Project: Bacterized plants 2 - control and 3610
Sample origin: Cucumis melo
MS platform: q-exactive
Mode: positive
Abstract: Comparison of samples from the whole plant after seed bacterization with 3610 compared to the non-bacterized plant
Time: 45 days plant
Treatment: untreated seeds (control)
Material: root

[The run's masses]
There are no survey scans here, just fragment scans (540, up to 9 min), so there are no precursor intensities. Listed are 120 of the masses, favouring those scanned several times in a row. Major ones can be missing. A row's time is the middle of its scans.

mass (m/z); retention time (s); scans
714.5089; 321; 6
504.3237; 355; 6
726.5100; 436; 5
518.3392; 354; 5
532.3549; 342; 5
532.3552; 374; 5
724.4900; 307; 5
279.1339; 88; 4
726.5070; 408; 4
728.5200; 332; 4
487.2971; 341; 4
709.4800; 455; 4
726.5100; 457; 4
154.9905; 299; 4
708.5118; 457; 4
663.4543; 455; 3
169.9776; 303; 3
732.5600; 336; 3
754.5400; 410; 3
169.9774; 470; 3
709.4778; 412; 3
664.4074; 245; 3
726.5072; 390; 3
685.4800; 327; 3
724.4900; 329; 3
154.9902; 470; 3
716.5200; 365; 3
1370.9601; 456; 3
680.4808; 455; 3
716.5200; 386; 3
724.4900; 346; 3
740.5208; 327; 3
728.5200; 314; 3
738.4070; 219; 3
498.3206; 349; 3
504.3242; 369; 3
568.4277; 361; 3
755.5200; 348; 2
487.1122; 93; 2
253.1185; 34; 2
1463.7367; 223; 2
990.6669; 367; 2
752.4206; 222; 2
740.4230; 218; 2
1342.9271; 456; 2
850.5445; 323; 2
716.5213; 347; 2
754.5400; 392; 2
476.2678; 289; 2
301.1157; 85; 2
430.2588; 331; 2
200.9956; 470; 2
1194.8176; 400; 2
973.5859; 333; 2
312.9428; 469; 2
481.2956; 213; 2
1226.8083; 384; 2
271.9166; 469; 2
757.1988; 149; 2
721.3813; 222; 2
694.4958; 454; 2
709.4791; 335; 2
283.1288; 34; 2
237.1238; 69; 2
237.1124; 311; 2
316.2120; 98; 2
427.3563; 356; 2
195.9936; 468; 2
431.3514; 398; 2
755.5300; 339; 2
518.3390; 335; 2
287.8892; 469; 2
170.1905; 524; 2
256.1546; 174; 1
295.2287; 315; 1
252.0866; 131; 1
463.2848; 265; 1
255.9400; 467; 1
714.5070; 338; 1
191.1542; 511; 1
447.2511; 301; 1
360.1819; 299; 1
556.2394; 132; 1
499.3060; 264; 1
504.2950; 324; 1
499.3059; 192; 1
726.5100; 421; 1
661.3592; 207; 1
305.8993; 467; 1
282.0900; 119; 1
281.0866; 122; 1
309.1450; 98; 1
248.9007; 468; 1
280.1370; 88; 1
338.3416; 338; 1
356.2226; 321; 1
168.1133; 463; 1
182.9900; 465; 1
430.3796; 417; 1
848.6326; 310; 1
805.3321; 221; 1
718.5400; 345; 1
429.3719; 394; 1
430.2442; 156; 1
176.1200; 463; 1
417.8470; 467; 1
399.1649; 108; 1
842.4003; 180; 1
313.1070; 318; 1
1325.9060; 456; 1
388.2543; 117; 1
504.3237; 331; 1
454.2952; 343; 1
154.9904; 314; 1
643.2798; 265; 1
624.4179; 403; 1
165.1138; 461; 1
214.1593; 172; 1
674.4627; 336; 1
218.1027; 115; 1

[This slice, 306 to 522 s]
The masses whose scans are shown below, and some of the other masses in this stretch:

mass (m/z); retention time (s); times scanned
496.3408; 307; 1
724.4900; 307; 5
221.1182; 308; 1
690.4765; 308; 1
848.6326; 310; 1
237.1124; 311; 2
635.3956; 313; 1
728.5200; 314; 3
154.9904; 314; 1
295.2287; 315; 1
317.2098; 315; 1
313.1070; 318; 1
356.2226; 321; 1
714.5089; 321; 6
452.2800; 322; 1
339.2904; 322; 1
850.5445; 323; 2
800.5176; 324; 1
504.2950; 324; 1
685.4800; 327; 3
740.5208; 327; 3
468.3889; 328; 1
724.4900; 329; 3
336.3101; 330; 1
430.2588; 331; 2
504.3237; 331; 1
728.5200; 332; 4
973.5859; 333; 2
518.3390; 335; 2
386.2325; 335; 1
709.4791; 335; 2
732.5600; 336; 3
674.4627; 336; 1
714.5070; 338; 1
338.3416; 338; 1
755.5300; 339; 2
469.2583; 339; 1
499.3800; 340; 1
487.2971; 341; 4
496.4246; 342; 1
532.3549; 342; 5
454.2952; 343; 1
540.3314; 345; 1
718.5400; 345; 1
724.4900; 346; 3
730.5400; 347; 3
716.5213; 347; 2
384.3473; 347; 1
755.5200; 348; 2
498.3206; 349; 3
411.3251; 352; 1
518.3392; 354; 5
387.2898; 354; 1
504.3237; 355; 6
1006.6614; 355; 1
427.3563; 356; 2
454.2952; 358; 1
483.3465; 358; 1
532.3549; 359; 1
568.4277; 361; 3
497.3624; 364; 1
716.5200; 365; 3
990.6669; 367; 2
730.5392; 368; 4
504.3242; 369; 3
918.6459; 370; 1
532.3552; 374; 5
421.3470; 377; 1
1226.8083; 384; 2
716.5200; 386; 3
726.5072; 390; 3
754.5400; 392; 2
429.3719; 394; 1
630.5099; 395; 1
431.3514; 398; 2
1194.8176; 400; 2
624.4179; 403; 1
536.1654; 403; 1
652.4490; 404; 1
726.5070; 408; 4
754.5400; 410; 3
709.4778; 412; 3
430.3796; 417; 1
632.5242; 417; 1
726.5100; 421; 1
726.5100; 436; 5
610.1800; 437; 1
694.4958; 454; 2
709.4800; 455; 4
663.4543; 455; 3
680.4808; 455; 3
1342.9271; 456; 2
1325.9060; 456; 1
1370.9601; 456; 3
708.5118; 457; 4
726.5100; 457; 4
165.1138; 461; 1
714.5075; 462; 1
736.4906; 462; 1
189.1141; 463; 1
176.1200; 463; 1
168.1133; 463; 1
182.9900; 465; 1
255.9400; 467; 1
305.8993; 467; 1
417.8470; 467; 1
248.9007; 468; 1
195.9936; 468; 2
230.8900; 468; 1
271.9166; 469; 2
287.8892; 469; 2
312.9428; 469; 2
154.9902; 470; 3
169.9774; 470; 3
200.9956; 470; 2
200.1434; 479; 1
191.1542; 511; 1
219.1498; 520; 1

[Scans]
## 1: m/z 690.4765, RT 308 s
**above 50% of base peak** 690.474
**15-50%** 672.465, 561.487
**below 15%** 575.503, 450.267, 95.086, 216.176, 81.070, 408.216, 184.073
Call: Neutral losses: H2O to 672.465. By mass alone: 95.086 C7H11+, 81.070 C6H9+.

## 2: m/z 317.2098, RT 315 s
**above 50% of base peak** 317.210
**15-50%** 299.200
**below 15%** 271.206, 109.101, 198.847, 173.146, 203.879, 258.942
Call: C20H29O3+; most likely C20H28O3 as [M+H]+. No structure assigned.
Fragment ions: 109.101: C8H13+; 271.206: C19H27O+ loss of CH2O2; 299.200: C20H27O2+ loss of H2O; 317.210: C20H29O3+ precursor
Possible structures for C20H28O3 [M+H]+ (probability): CC(C)C1=CCC2C(=CCC3C(C)(C(=O)O)CCCC23C)C1=O, p=0.09; C=CC1(C)CC2CCC3C(C)(C(=O)O)CCCC3(C)C2=CC1=O, p=0.08; 7-oxo-13-epi-pimara-8,15-dien-18-oic acid, C=CC1(C)CCC2=C(C1)C(=O)CC1C(C)(C(=O)O)CCCC21C, p=0.08; Gibberellin A12 aldehyde, C=C1CC23CC1CCC2C1(C)CCCC(C)(C(=O)O)C1C3C=O, p=0.04; CC(C)C1=CC2=CCC3C(C)(C(=O)O)CCCC3(C)C2CC1=O, p=0.04; none of these, p=0.67

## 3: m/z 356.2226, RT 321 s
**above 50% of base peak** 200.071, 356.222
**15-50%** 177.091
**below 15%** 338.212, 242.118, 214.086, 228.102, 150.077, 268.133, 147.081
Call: The ion is C22H30NO3+. Class: Pyridines and derivatives.
Fragment ions: 177.091: C11H13O2+; 200.071: C12H10NO2+; 214.086: C13H12NO2+; 228.102: C14H14NO2+; 242.118: C15H16NO2+; 338.212: C22H28NO2+ loss of H2O; 356.222: C22H30NO3+ precursor

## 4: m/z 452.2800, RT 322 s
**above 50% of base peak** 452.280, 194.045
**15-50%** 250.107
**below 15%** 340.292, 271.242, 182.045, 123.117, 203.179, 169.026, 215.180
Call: Ion formula probably C28H38NO4+.
Fragment ions: 123.117: C9H15+; 182.045: C8H8NO4+; 194.045: C9H8NO4+; 203.179: C15H23+; 215.180: C16H23+; 250.107: C13H16NO4+; 271.242: C20H31+; 452.280: C28H38NO4+ precursor

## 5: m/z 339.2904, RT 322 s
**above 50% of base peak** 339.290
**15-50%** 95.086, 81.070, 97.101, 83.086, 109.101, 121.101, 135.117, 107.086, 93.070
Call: C21H39O3+; most likely C21H40O4 as [M+H-H2O]+. No structure assigned. Class: Glycerolipids.
Fragment ions: 81.070: C6H9+; 83.086: C6H11+; 93.070: C7H9+; 95.086: C7H11+; 97.101: C7H13+; 107.086: C8H11+; 109.101: C8H13+; 121.101: C9H13+; 135.117: C10H15+; 339.290: C21H39O3+ precursor

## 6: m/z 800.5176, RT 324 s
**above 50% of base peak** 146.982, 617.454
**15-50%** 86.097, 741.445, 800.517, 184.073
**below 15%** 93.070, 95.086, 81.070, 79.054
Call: C44H76NNaO8P+; most likely C44H76NO8P as [M+Na]+. No structure assigned.
Fragment ions: 79.054: C6H7+; 81.070: C6H9+; 86.097: C5H12N+; 93.070: C7H9+; 95.086: C7H11+; 146.982: C2H5NaO4P+; 741.445: C41H67NaO8P+ loss of C3H9N; 800.517: C44H76NNaO8P+ precursor

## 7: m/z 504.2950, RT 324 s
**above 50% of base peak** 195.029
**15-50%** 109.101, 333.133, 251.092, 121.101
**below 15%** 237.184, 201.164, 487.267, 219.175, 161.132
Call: C28H42NO7+; most likely C28H38O7 as [M+NH4]+. No structure assigned.
Fragment ions: 109.101: C8H13+; 121.101: C9H13+; 161.132: C12H17+; 195.029: C9H7O5+; 201.164: C15H21+; 219.175: C15H23O+; 237.184: C15H25O2+; 251.092: C13H15O5+; 333.133: C18H21O6+
Possible structures for C28H38O7 [M+NH4]+ (probability): Macrocarpal N, CC(=O)CCC1C(C2C(=O)CCC2(C)C(CC(C)C)c2c(O)c(C=O)c(O)c(C=O)c2O)C1(C)C, p=0.19; none of these, p=0.81

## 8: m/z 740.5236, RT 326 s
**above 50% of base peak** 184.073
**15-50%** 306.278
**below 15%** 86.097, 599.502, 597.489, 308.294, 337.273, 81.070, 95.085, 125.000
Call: The ion is C41H75NO8P+. Class: Glycerophospholipids.
Fragment ions: 81.070: C6H9+; 86.097: C5H12N+; 95.085: C7H11+; 125.000: C2H6O4P+; 184.073: C5H15NO4P+; 306.278: C20H36NO+; 308.294: C20H38NO+; 337.273: C21H37O3+; 597.489: C39H65O4+; 599.502: C39H67O4+

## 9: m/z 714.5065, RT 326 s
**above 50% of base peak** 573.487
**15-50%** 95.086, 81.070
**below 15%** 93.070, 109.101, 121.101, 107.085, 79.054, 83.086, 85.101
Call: The ion is C39H73NO8P+. Class: Glycerophospholipids.
Fragment ions: 79.054: C6H7+; 81.070: C6H9+; 83.086: C6H11+; 85.101: C6H13+; 93.070: C7H9+; 95.086: C7H11+; 107.085: C8H11+; 109.101: C8H13+; 121.101: C9H13+; 573.487: C37H65O4+

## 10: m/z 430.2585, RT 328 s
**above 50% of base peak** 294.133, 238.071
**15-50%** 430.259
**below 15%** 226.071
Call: C25H36NO5+; most likely C25H35NO5 as [M+H]+. No structure assigned.
Fragment ions: 238.071: C11H12NO5+; 294.133: C15H20NO5+; 430.259: C25H36NO5+ precursor

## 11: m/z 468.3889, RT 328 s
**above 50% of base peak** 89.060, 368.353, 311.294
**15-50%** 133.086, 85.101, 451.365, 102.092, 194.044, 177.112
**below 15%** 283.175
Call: The ion is C24H54NO7+. Class: Organooxygen compounds.
Fragment ions: 85.101: C6H13+; 283.175: C12H27O7+; 368.353: C23H46NO2+

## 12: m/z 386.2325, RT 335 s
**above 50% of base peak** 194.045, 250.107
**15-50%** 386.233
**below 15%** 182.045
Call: C23H32NO4+; most likely C23H31NO4 as [M+H]+. No structure assigned.
Fragment ions: 182.045: C8H8NO4+; 194.045: C9H8NO4+; 250.107: C13H16NO4+; 386.233: C23H32NO4+ precursor

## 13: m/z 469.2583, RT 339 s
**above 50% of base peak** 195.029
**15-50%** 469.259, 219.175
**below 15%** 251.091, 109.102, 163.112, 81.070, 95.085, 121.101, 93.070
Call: C28H37O6+; most likely C28H36O6 as [M+H]+. No structure assigned. Class: Prenol lipids.
Fragment ions: 81.070: C6H9+; 95.085: C7H11+; 109.102: C8H13+; 163.112: C11H15O+; 195.029: C9H7O5+; 219.175: C15H23O+; 251.091: C13H15O5+; 469.259: C28H37O6+ precursor
Possible structures (probability): C=C1CCC2C(C3C1CC(=O)C3(C)C(CC(C)C)c1c(O)c(C=O)c(O)c(C=O)c1O)C2(C)C as [M+H]+, p=0.05; Macrocarpal N, CC(=O)CCC1C(C2C(=O)CCC2(C)C(CC(C)C)c2c(O)c(C=O)c(O)c(C=O)c2O)C1(C)C as [M+H-H2O]+, p=0.05; CC(C)CC(c1c(O)c(C=O)c(O)c(C=O)c1O)C1(C)CCC2=C(C=O)CCC3C(C21)C3(C)C as [M+H]+ (in silico), p=0.05; Eucalyptal C, C=C1CCC(=C(C)C)C2C3Oc4c(C=O)c(O)c(C=O)c(O)c4C(CC(C)C)C3(C)CCC12O as [M+H]+, p=0.03; none of these, p=0.82

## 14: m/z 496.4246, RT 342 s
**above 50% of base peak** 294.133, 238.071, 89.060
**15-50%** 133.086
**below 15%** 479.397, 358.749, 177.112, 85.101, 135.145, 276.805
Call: Neutral losses: NH3 to 479.397. By mass alone: 133.086 C6H13O3+, 89.060 C4H9O2+, 85.101 C6H13+. Possible markers: 133.086 (polyethylene glycol unit), 89.060 (polyethylene glycol unit).

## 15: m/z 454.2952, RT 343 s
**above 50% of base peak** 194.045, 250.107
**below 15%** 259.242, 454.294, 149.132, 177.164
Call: Ion C28H40NO4+; neutral C28H39NO4, RDBE 10; structure open.
Fragment ions: 149.132: C11H17+; 194.045: C9H8NO4+; 250.107: C13H16NO4+; 259.242: C19H31+; 454.294: C28H40NO4+ precursor

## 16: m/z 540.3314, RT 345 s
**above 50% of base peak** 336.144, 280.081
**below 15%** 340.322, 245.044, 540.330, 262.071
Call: Candidate ion formulas, none certain: C32H46NO6+ 0.35.

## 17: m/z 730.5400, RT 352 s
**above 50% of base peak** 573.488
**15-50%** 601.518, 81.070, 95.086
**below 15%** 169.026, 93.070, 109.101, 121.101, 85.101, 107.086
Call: Ion formula probably C40H77NO8P+.
Fragment ions: 81.070: C6H9+; 85.101: C6H13+; 93.070: C7H9+; 95.086: C7H11+; 107.086: C8H11+; 109.101: C8H13+; 121.101: C9H13+; 169.026: C4H10O5P+; 573.488: C37H65O4+; 601.518: C39H69O4+

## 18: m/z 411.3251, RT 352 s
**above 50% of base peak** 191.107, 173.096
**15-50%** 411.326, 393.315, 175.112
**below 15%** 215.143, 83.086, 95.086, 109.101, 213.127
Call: The ion is C28H43O2+. Class: Steroids and steroid derivatives.
Fragment ions: 83.086: C6H11+; 95.086: C7H11+; 109.101: C8H13+; 173.096: C12H13O+; 175.112: C12H15O+; 191.107: C12H15O2+; 213.127: C15H17O+; 215.143: C15H19O+; 393.315: C28H41O+ loss of H2O; 411.326: C28H43O2+ precursor

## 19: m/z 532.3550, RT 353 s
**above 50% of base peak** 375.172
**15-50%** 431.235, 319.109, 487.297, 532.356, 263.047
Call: Candidate ion formulas, none certain: C31H51NO4P+ 0.34. Neutral losses: C2H7N to 487.297.

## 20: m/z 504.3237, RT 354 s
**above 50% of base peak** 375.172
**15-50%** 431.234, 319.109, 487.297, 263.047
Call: [M+NH4]+ of C29H43O4P; best candidate, uncertain: CC(C)(C)c1cc2c(c(C(C)(C)C)c1)OP(=O)(O)Oc1c(cc(C(C)(C)C)cc1C(C)(C)C)C2.
Fragment ions: 263.047: C13H12O4P+; 319.109: C17H20O4P+; 375.172: C21H28O4P+; 431.234: C25H36O4P+ loss of C4H11N; 487.297: C29H44O4P+ loss of NH3
Possible structures for C29H43O4P [M+NH4]+ (probability): CC(C)(C)c1cc2c(c(C(C)(C)C)c1)OP(=O)(O)Oc1c(cc(C(C)(C)C)cc1C(C)(C)C)C2, p=0.63; none of these, p=0.37

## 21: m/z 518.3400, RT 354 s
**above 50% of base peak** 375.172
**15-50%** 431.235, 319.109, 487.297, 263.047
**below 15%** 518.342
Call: Candidate ion formulas, none certain: C30H49NO4P+ 0.33. Neutral losses: CH5N to 487.297.

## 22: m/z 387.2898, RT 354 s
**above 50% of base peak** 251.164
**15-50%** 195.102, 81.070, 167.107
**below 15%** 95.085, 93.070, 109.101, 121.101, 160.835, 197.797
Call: C25H39O3+; most likely C25H38O3 as [M+H]+. No structure assigned.
Fragment ions: 81.070: C6H9+; 93.070: C7H9+; 95.085: C7H11+; 109.101: C8H13+; 121.101: C9H13+; 167.107: C10H15O2+; 195.102: C11H15O3+; 251.164: C15H23O3+
Possible structures for C25H38O3 [M+H]+ (probability): CC(C)CC(CC1=CCC2CC1C2(C)C)C1C(=O)C(C)(C)C(=O)C(C)(C)C1=O, p=0.15; C=CC1(CCC=C(C)C)CC(CC(C)C)C2=C(O1)C(C)(C)C(=O)C(C)(C)C2=O, p=0.09; CC(C)CC1CC2(CCC3CC2C3(C)C)OC2=C1C(=O)C(C)(C)C(=O)C2(C)C, p=0.08; CC(C)CC1CC2(CC3CC(C2)C3(C)C)OC2=C1C(=O)C(C)(C)C(=O)C2(C)C, p=0.06; CC(C)CC1C2=C(OC3(C)C=CC(C(C)C)CC13)C(C)(C)C(=O)C(C)(C)C2=O, p=0.05; none of these, p=0.57

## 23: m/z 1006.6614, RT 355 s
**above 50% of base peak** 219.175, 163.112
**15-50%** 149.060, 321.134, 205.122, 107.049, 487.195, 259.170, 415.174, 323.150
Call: Ion formula probably C59H92NO12+.
Fragment ions: 107.049: C7H7O+; 149.060: C9H9O2+; 163.112: C11H15O+; 205.122: C13H17O2+; 219.175: C15H23O+; 259.170: C17H23O2+; 321.134: C17H21O6+; 323.150: C17H23O6+; 415.174: C23H27O7+; 487.195: C26H31O9+

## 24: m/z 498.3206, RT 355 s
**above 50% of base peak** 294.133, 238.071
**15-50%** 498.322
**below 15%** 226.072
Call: Candidate ion formulas, none certain: C30H44NO5+ 0.23.

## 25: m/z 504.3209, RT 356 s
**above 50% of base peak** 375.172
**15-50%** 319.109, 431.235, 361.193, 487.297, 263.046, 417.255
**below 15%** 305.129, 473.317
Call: Candidate ion formulas, none certain: C31H42N3O3+ 0.24.

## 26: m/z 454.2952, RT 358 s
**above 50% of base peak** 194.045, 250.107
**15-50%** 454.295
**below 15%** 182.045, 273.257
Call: Candidate ion formulas, none certain: C28H40NO4+ 0.89. Top candidate: [M+H]+ of C28H39NO4. Under C28H40NO4+: peaks explained: 250.107 C13H16NO4+, 194.045 C9H8NO4+, 182.045 C8H8NO4+.

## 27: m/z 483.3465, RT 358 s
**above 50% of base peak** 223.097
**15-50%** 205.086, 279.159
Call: Ion formula probably C31H47O4+.
Fragment ions: 205.086: C12H13O3+; 223.097: C12H15O4+; 279.159: C16H23O4+

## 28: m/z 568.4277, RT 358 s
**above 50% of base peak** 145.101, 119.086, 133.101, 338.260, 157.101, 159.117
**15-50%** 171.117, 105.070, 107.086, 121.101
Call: Candidate ion formulas, none certain: C36H59NO2P+ 0.12. By mass alone: 171.117 C13H15+, 159.117 C12H15+, 157.101 C12H13+, 145.101 C11H13+, 133.101 C10H13+, 121.101 C9H13+, 119.086 C9H11+, 107.086 C8H11+, 105.070 C8H9+.

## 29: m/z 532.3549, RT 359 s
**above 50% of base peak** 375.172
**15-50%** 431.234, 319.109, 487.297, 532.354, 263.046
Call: Candidate ion formulas, none certain: C31H51NO4P+ 0.79. Top candidate: [M+H]+ of C31H50NO4P. Under C31H51NO4P+: peaks explained: 487.297 C29H44O4P+, 431.234 C25H36O4P+, 375.172 C21H28O4P+, 319.109 C17H20O4P+, 263.046 C13H12O4P+. Neutral losses: C2H7N to 487.297.

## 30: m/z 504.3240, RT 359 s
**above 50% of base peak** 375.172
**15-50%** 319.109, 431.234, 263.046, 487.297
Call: [M+NH4]+ of C29H43O4P; best candidate, uncertain: CC(C)(C)c1cc2c(c(C(C)(C)C)c1)OP(=O)(O)Oc1c(cc(C(C)(C)C)cc1C(C)(C)C)C2.
Fragment ions: 263.046: C13H12O4P+; 319.109: C17H20O4P+; 375.172: C21H28O4P+; 431.234: C25H36O4P+ loss of C4H11N; 487.297: C29H44O4P+ loss of NH3
Possible structures for C29H43O4P [M+NH4]+ (probability): CC(C)(C)c1cc2c(c(C(C)(C)C)c1)OP(=O)(O)Oc1c(cc(C(C)(C)C)cc1C(C)(C)C)C2, p=0.63; none of these, p=0.37

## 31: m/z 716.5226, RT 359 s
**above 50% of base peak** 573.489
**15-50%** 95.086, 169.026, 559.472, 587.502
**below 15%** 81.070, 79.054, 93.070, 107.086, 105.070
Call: C39H75NO8P+; most likely C39H71O8P as [M+NH4]+. No structure assigned. Class: Glycerophospholipids.
Fragment ions: 79.054: C6H7+; 81.070: C6H9+; 93.070: C7H9+; 95.086: C7H11+; 105.070: C8H9+; 107.086: C8H11+; 169.026: C4H10O5P+; 559.472: C36H63O4+; 573.489: C37H65O4+; 587.502: C38H67O4+

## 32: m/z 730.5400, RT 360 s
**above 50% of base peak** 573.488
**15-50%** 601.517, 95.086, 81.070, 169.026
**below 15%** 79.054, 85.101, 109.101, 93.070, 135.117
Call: Ion formula probably C40H77NO8P+.
Fragment ions: 79.054: C6H7+; 81.070: C6H9+; 85.101: C6H13+; 93.070: C7H9+; 95.086: C7H11+; 109.101: C8H13+; 135.117: C10H15+; 169.026: C4H10O5P+; 573.488: C37H65O4+; 601.517: C39H69O4+

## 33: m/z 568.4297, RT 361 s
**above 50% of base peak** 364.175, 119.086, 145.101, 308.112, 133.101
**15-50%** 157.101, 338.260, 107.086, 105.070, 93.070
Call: By mass alone: 157.101 C12H13+, 145.101 C11H13+, 133.101 C10H13+, 119.086 C9H11+, 107.086 C8H11+, 105.070 C8H9+, 93.070 C7H9+.

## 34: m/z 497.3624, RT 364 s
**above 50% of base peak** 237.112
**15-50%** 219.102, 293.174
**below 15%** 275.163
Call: Ion formula probably C32H49O4+.
Fragment ions: 219.102: C13H15O3+; 237.112: C13H17O4+; 293.174: C17H25O4+

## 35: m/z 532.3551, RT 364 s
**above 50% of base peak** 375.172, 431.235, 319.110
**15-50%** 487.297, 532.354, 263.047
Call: Candidate ion formulas, none certain: C31H51NO4P+ 0.25. Neutral losses: C2H7N to 487.297.

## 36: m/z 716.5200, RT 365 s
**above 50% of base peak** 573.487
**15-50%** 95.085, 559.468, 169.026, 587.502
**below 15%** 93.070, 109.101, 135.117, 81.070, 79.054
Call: C39H75NO8P+; most likely C39H71O8P as [M+NH4]+. No structure assigned. Class: Glycerophospholipids.
Fragment ions: 79.054: C6H7+; 81.070: C6H9+; 93.070: C7H9+; 95.085: C7H11+; 109.101: C8H13+; 135.117: C10H15+; 169.026: C4H10O5P+; 573.487: C37H65O4+; 587.502: C38H67O4+

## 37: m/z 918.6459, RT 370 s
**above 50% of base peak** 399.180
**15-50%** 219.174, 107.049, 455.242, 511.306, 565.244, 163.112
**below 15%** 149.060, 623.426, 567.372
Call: By mass alone: 163.112 C11H15O+, 107.049 C7H7O+.

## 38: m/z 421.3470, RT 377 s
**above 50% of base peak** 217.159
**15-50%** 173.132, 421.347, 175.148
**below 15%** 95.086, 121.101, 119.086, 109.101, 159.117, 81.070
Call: The ion is C30H45O+. Class: Prenol lipids.
Fragment ions: 81.070: C6H9+; 95.086: C7H11+; 109.101: C8H13+; 119.086: C9H11+; 121.101: C9H13+; 159.117: C12H15+; 173.132: C13H17+; 175.148: C13H19+; 217.159: C15H21O+; 421.347: C30H45O+ precursor

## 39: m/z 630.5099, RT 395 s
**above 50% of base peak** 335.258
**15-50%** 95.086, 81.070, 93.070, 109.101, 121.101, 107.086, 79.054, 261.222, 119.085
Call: Ion formula probably C39H68NO5+.
Fragment ions: 79.054: C6H7+; 81.070: C6H9+; 93.070: C7H9+; 95.086: C7H11+; 107.086: C8H11+; 109.101: C8H13+; 119.085: C9H11+; 121.101: C9H13+; 261.222: C18H29O+; 335.258: C21H35O3+

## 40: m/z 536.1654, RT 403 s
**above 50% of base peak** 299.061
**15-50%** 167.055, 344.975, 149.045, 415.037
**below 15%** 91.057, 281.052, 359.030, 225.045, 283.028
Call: Reads as siloxane background ion.

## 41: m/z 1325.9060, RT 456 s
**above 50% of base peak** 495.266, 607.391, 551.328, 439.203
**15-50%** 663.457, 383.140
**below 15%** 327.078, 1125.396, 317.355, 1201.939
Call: [2M+H]+ of C42H63O4P; best candidate, uncertain: Tris(2,4-di-tert-butylphenyl)phosphate, CC(C)(C)c1ccc(OP(=O)(Oc2ccc(C(C)(C)C)cc2C(C)(C)C)Oc2ccc(C(C)(C)C)cc2C(C)(C)C)c(C(C)(C)C)c1. This ion alone may not settle the call.
Fragment ions: 327.078: C18H16O4P+; 439.203: C26H32O4P+; 495.266: C30H40O4P+

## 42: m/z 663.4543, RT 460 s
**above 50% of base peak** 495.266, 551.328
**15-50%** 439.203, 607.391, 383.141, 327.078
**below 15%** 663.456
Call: Comes out with scan 41, and together they fit one molecule, C42H63O4P, as [2M+H]+ there and [M+H]+ here. Putatively Tris(2,4-di-tert-butylphenyl)phosphate (C42H63O4P, [M+H]+): c1cc(C(C)(C)C)cc(C(C)(C)C)c1OP(=O)(Oc1ccc(C(C)(C)C)cc1C(C)(C)C)Oc1ccc(C(C)(C)C)cc1C(C)(C)C. Compound class: Organic acids and derivatives > Organic phosphoric acids and derivatives.
Fragment ions: 383.141: C22H24O4P+; 439.203: C26H32O4P+; 495.266: C30H40O4P+; 551.328: C34H48O4P+; 607.391: C38H56O4P+ loss of C4H8; 663.456: C42H64O4P+ precursor

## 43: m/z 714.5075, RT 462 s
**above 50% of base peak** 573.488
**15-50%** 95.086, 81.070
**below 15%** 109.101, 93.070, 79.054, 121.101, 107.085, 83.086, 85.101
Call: PE 34:3, C39H72NO8P, [M+H]+; phosphatidylethanolamine by its class-specific fragments.
Fragment ions: 79.054: C6H7+; 81.070: C6H9+; 83.086: C6H11+; 85.101: C6H13+; 93.070: C7H9+; 95.086: C7H11+; 107.085: C8H11+; 109.101: C8H13+; 121.101: C9H13+; 573.488: C37H65O4+

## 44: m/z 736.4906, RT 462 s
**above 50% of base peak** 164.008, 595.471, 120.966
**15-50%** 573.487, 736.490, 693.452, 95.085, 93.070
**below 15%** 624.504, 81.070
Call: Comes out with scan 43, and the two masses fit one molecule, C39H72NO8P, as [M+H]+ there and [M+Na]+ here. That would make the ion C39H72NNaO8P+.
Fragment ions: 81.070: C6H9+; 93.070: C7H9+; 95.085: C7H11+; 164.008: C2H8NNaO4P+; 736.490: C39H72NNaO8P+ precursor

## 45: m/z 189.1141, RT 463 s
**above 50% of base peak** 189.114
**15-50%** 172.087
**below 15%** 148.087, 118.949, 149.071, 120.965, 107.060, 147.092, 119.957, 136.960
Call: The ion is C10H13N4+.
Fragment ions: 107.060: C6H7N2+ loss of C4H6N2; 147.092: C9H11N2+ loss of CH2N2; 148.087: C8H10N3+ loss of C2H3N; 172.087: C10H10N3+ loss of NH3; 189.114: C10H13N4+ precursor

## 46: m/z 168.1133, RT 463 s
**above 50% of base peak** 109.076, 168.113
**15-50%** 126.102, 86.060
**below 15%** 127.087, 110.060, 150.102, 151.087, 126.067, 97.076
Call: C8H14N3O+; most likely C8H13N3O as [M+H]+. No structure assigned.
Fragment ions: 86.060: C4H8NO+ loss of C4H6N2; 97.076: C5H9N2+ loss of C3H5NO; 109.076: C6H9N2+ loss of C2H5NO; 110.060: C6H8NO+ loss of C2H6N2; 126.067: C5H8N3O+ loss of C3H6; 126.102: C6H12N3+ loss of C2H2O; 127.087: C6H11N2O+ loss of C2H3N; 150.102: C8H12N3+ loss of H2O; 151.087: C8H11N2O+ loss of NH3; 168.113: C8H14N3O+ precursor

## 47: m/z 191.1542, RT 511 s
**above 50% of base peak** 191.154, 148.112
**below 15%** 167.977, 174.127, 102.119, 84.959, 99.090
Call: Ion formula probably C12H19N2+.
Fragment ions: 148.112: C10H14N+ loss of C2H5N; 174.127: C12H16N+ loss of NH3; 191.154: C12H19N2+ precursor

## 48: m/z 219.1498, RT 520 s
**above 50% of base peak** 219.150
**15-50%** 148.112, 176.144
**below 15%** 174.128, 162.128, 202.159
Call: C13H19N2O+; most likely C13H18N2O as [M+H]+. No structure assigned.
Fragment ions: 148.112: C10H14N+ loss of C3H5NO; 162.128: C11H16N+ loss of C2H3NO; 174.128: C12H16N+ loss of CH3NO; 176.144: C12H18N+ loss of HNCO; 219.150: C13H19N2O+ precursor

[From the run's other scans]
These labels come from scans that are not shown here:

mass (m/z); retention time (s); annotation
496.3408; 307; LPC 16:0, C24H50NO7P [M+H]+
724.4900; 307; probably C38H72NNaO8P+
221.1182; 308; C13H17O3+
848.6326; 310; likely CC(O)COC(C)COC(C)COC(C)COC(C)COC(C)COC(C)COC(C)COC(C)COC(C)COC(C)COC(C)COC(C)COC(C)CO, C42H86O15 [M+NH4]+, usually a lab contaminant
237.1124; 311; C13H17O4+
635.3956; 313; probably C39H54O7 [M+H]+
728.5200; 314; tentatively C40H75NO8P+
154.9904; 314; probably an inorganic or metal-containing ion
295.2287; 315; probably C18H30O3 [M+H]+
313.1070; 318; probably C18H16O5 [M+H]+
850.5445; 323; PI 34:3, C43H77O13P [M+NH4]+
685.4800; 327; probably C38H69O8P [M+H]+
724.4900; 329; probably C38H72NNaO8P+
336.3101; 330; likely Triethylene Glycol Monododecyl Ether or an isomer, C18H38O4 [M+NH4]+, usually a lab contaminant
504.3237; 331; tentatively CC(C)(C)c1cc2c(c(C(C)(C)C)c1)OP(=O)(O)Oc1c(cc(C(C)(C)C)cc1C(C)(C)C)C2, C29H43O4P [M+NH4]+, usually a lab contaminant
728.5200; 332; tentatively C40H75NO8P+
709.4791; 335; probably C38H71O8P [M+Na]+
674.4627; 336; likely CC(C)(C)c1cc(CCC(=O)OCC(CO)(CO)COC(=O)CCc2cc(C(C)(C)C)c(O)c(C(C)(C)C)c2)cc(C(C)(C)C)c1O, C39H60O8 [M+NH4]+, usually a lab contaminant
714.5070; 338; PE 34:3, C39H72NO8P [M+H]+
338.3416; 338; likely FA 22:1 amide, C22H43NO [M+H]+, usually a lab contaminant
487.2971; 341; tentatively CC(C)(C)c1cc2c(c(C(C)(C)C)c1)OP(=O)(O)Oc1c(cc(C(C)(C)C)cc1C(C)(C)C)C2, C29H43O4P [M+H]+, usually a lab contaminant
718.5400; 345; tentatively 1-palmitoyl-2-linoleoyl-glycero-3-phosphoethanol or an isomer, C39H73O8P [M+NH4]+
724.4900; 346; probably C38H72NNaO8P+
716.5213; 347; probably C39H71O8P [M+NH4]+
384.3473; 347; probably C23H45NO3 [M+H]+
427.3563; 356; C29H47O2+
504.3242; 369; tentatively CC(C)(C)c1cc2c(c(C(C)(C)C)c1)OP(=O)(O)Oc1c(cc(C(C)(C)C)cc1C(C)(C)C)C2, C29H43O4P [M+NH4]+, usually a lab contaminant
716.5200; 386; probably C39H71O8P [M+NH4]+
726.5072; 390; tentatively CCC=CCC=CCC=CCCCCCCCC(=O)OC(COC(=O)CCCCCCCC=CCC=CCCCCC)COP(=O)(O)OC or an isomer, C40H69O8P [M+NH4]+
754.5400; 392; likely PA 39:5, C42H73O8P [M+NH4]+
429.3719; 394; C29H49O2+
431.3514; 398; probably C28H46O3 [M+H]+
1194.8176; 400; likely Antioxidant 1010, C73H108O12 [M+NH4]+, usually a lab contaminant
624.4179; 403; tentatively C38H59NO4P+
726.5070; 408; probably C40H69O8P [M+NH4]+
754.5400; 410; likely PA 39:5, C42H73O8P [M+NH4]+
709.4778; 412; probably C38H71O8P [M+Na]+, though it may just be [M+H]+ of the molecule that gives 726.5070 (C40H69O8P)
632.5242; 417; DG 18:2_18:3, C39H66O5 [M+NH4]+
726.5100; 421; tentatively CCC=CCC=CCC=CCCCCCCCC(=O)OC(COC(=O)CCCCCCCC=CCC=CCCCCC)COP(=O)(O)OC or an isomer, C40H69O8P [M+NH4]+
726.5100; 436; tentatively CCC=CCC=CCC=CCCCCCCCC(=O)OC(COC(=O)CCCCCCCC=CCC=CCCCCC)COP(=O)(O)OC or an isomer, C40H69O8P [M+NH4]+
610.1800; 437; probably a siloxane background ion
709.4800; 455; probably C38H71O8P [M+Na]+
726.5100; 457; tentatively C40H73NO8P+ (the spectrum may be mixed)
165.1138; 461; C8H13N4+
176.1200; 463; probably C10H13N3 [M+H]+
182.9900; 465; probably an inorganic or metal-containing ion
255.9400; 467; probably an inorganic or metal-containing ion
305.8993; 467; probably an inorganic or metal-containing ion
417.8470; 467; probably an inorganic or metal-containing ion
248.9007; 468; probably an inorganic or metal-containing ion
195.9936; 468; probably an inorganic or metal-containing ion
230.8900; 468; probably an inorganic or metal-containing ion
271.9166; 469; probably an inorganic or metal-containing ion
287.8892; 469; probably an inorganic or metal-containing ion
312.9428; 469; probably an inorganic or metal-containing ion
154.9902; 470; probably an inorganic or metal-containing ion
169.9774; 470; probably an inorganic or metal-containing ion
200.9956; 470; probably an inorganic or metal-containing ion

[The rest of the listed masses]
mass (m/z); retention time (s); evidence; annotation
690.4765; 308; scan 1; not assigned
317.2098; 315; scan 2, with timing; probably C20H28O3 [M+H]+, though it may just be [M+Na]+ of the molecule that gives 295.2287 (C18H30O3)
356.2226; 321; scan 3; C22H30NO3+
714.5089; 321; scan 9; C39H73NO8P+
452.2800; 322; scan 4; tentatively C28H38NO4+
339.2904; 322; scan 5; probably C21H40O4 [M+H-H2O]+
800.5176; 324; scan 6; probably C44H76NO8P [M+Na]+
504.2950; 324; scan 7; probably C28H38O7 [M+NH4]+
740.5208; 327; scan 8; C41H75NO8P+
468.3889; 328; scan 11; C24H54NO7+
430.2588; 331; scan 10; probably C25H35NO5 [M+H]+
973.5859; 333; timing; probably [2M+H]+ of the molecule that gives 504.3237 (C29H43O4P), usually a lab contaminant
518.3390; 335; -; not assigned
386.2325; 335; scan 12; probably C23H31NO4 [M+H]+
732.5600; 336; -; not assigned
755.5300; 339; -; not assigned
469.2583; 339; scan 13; probably C28H36O6 [M+H]+
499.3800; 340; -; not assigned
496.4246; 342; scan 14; not assigned
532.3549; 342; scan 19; not assigned
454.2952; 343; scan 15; C28H40NO4+
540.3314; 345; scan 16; not assigned
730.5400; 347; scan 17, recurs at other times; tentatively C40H77NO8P+ (perhaps background, or a peak's tail)
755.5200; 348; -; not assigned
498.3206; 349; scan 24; not assigned
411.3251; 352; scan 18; C28H43O2+
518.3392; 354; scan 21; not assigned
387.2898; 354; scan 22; probably C25H38O3 [M+H]+
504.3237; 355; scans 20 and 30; tentatively CC(C)(C)c1cc2c(c(C(C)(C)C)c1)OP(=O)(O)Oc1c(cc(C(C)(C)C)cc1C(C)(C)C)C2, C29H43O4P [M+NH4]+, usually a lab contaminant
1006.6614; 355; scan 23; tentatively C59H92NO12+
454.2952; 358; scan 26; not assigned
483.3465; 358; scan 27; tentatively C31H47O4+
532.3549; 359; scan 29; not assigned
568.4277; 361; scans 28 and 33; not assigned
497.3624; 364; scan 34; tentatively C32H49O4+
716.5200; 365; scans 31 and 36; probably C39H71O8P [M+NH4]+
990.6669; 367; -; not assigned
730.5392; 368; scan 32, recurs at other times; tentatively C40H77NO8P+ (perhaps background, or a peak's tail)
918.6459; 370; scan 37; not assigned
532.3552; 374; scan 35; not assigned
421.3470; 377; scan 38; C30H45O+
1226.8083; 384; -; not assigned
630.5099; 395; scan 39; tentatively C39H68NO5+
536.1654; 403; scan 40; probably a siloxane background ion
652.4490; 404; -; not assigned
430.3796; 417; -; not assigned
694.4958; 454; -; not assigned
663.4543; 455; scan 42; putatively Tris(2,4-di-tert-butylphenyl)phosphate, C42H63O4P [M+H]+, usually a lab contaminant
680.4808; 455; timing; probably [M+NH4]+ of the molecule that gives 663.4543 (putatively Tris(2,4-di-tert-butylphenyl)phosphate), usually a lab contaminant
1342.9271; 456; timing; probably [2M+NH4]+ of the molecule that gives 663.4543 (putatively Tris(2,4-di-tert-butylphenyl)phosphate), usually a lab contaminant
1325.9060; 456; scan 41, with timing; probably [2M+H]+ of the molecule that gives 663.4543 (putatively Tris(2,4-di-tert-butylphenyl)phosphate), usually a lab contaminant
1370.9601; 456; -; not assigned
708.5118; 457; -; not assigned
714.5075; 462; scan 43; PE 34:3, C39H72NO8P [M+H]+
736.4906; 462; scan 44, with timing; probably [M+Na]+ of the molecule that gives 714.5075 (PE 34:3)
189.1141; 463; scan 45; C10H13N4+
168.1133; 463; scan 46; probably C8H13N3O [M+H]+
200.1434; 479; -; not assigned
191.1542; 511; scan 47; tentatively C12H19N2+
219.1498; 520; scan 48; probably C13H18N2O [M+H]+

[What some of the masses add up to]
- At 331 s, 2 masses probably come from one molecule, tentatively CC(C)(C)c1cc2c(c(C(C)(C)C)c1)OP(=O)(O)Oc1c(cc(C(C)(C)C)cc1C(C)(C)C)C2 (C29H43O4P), usually a lab contaminant: 504.3237 [M+NH4]+ and 973.5859 [2M+H]+.
- At 455 s, 4 masses probably come from one molecule, putatively Tris(2,4-di-tert-butylphenyl)phosphate (C42H63O4P), usually a lab contaminant: 663.4543 [M+H]+, 680.4808 [M+NH4]+, 1325.9060 [2M+H]+ and 1342.9271 [2M+NH4]+.
- At 462 s, 2 masses probably come from one molecule, PE 34:3 (C39H72NO8P): 714.5075 [M+H]+ and 736.4906 [M+Na]+.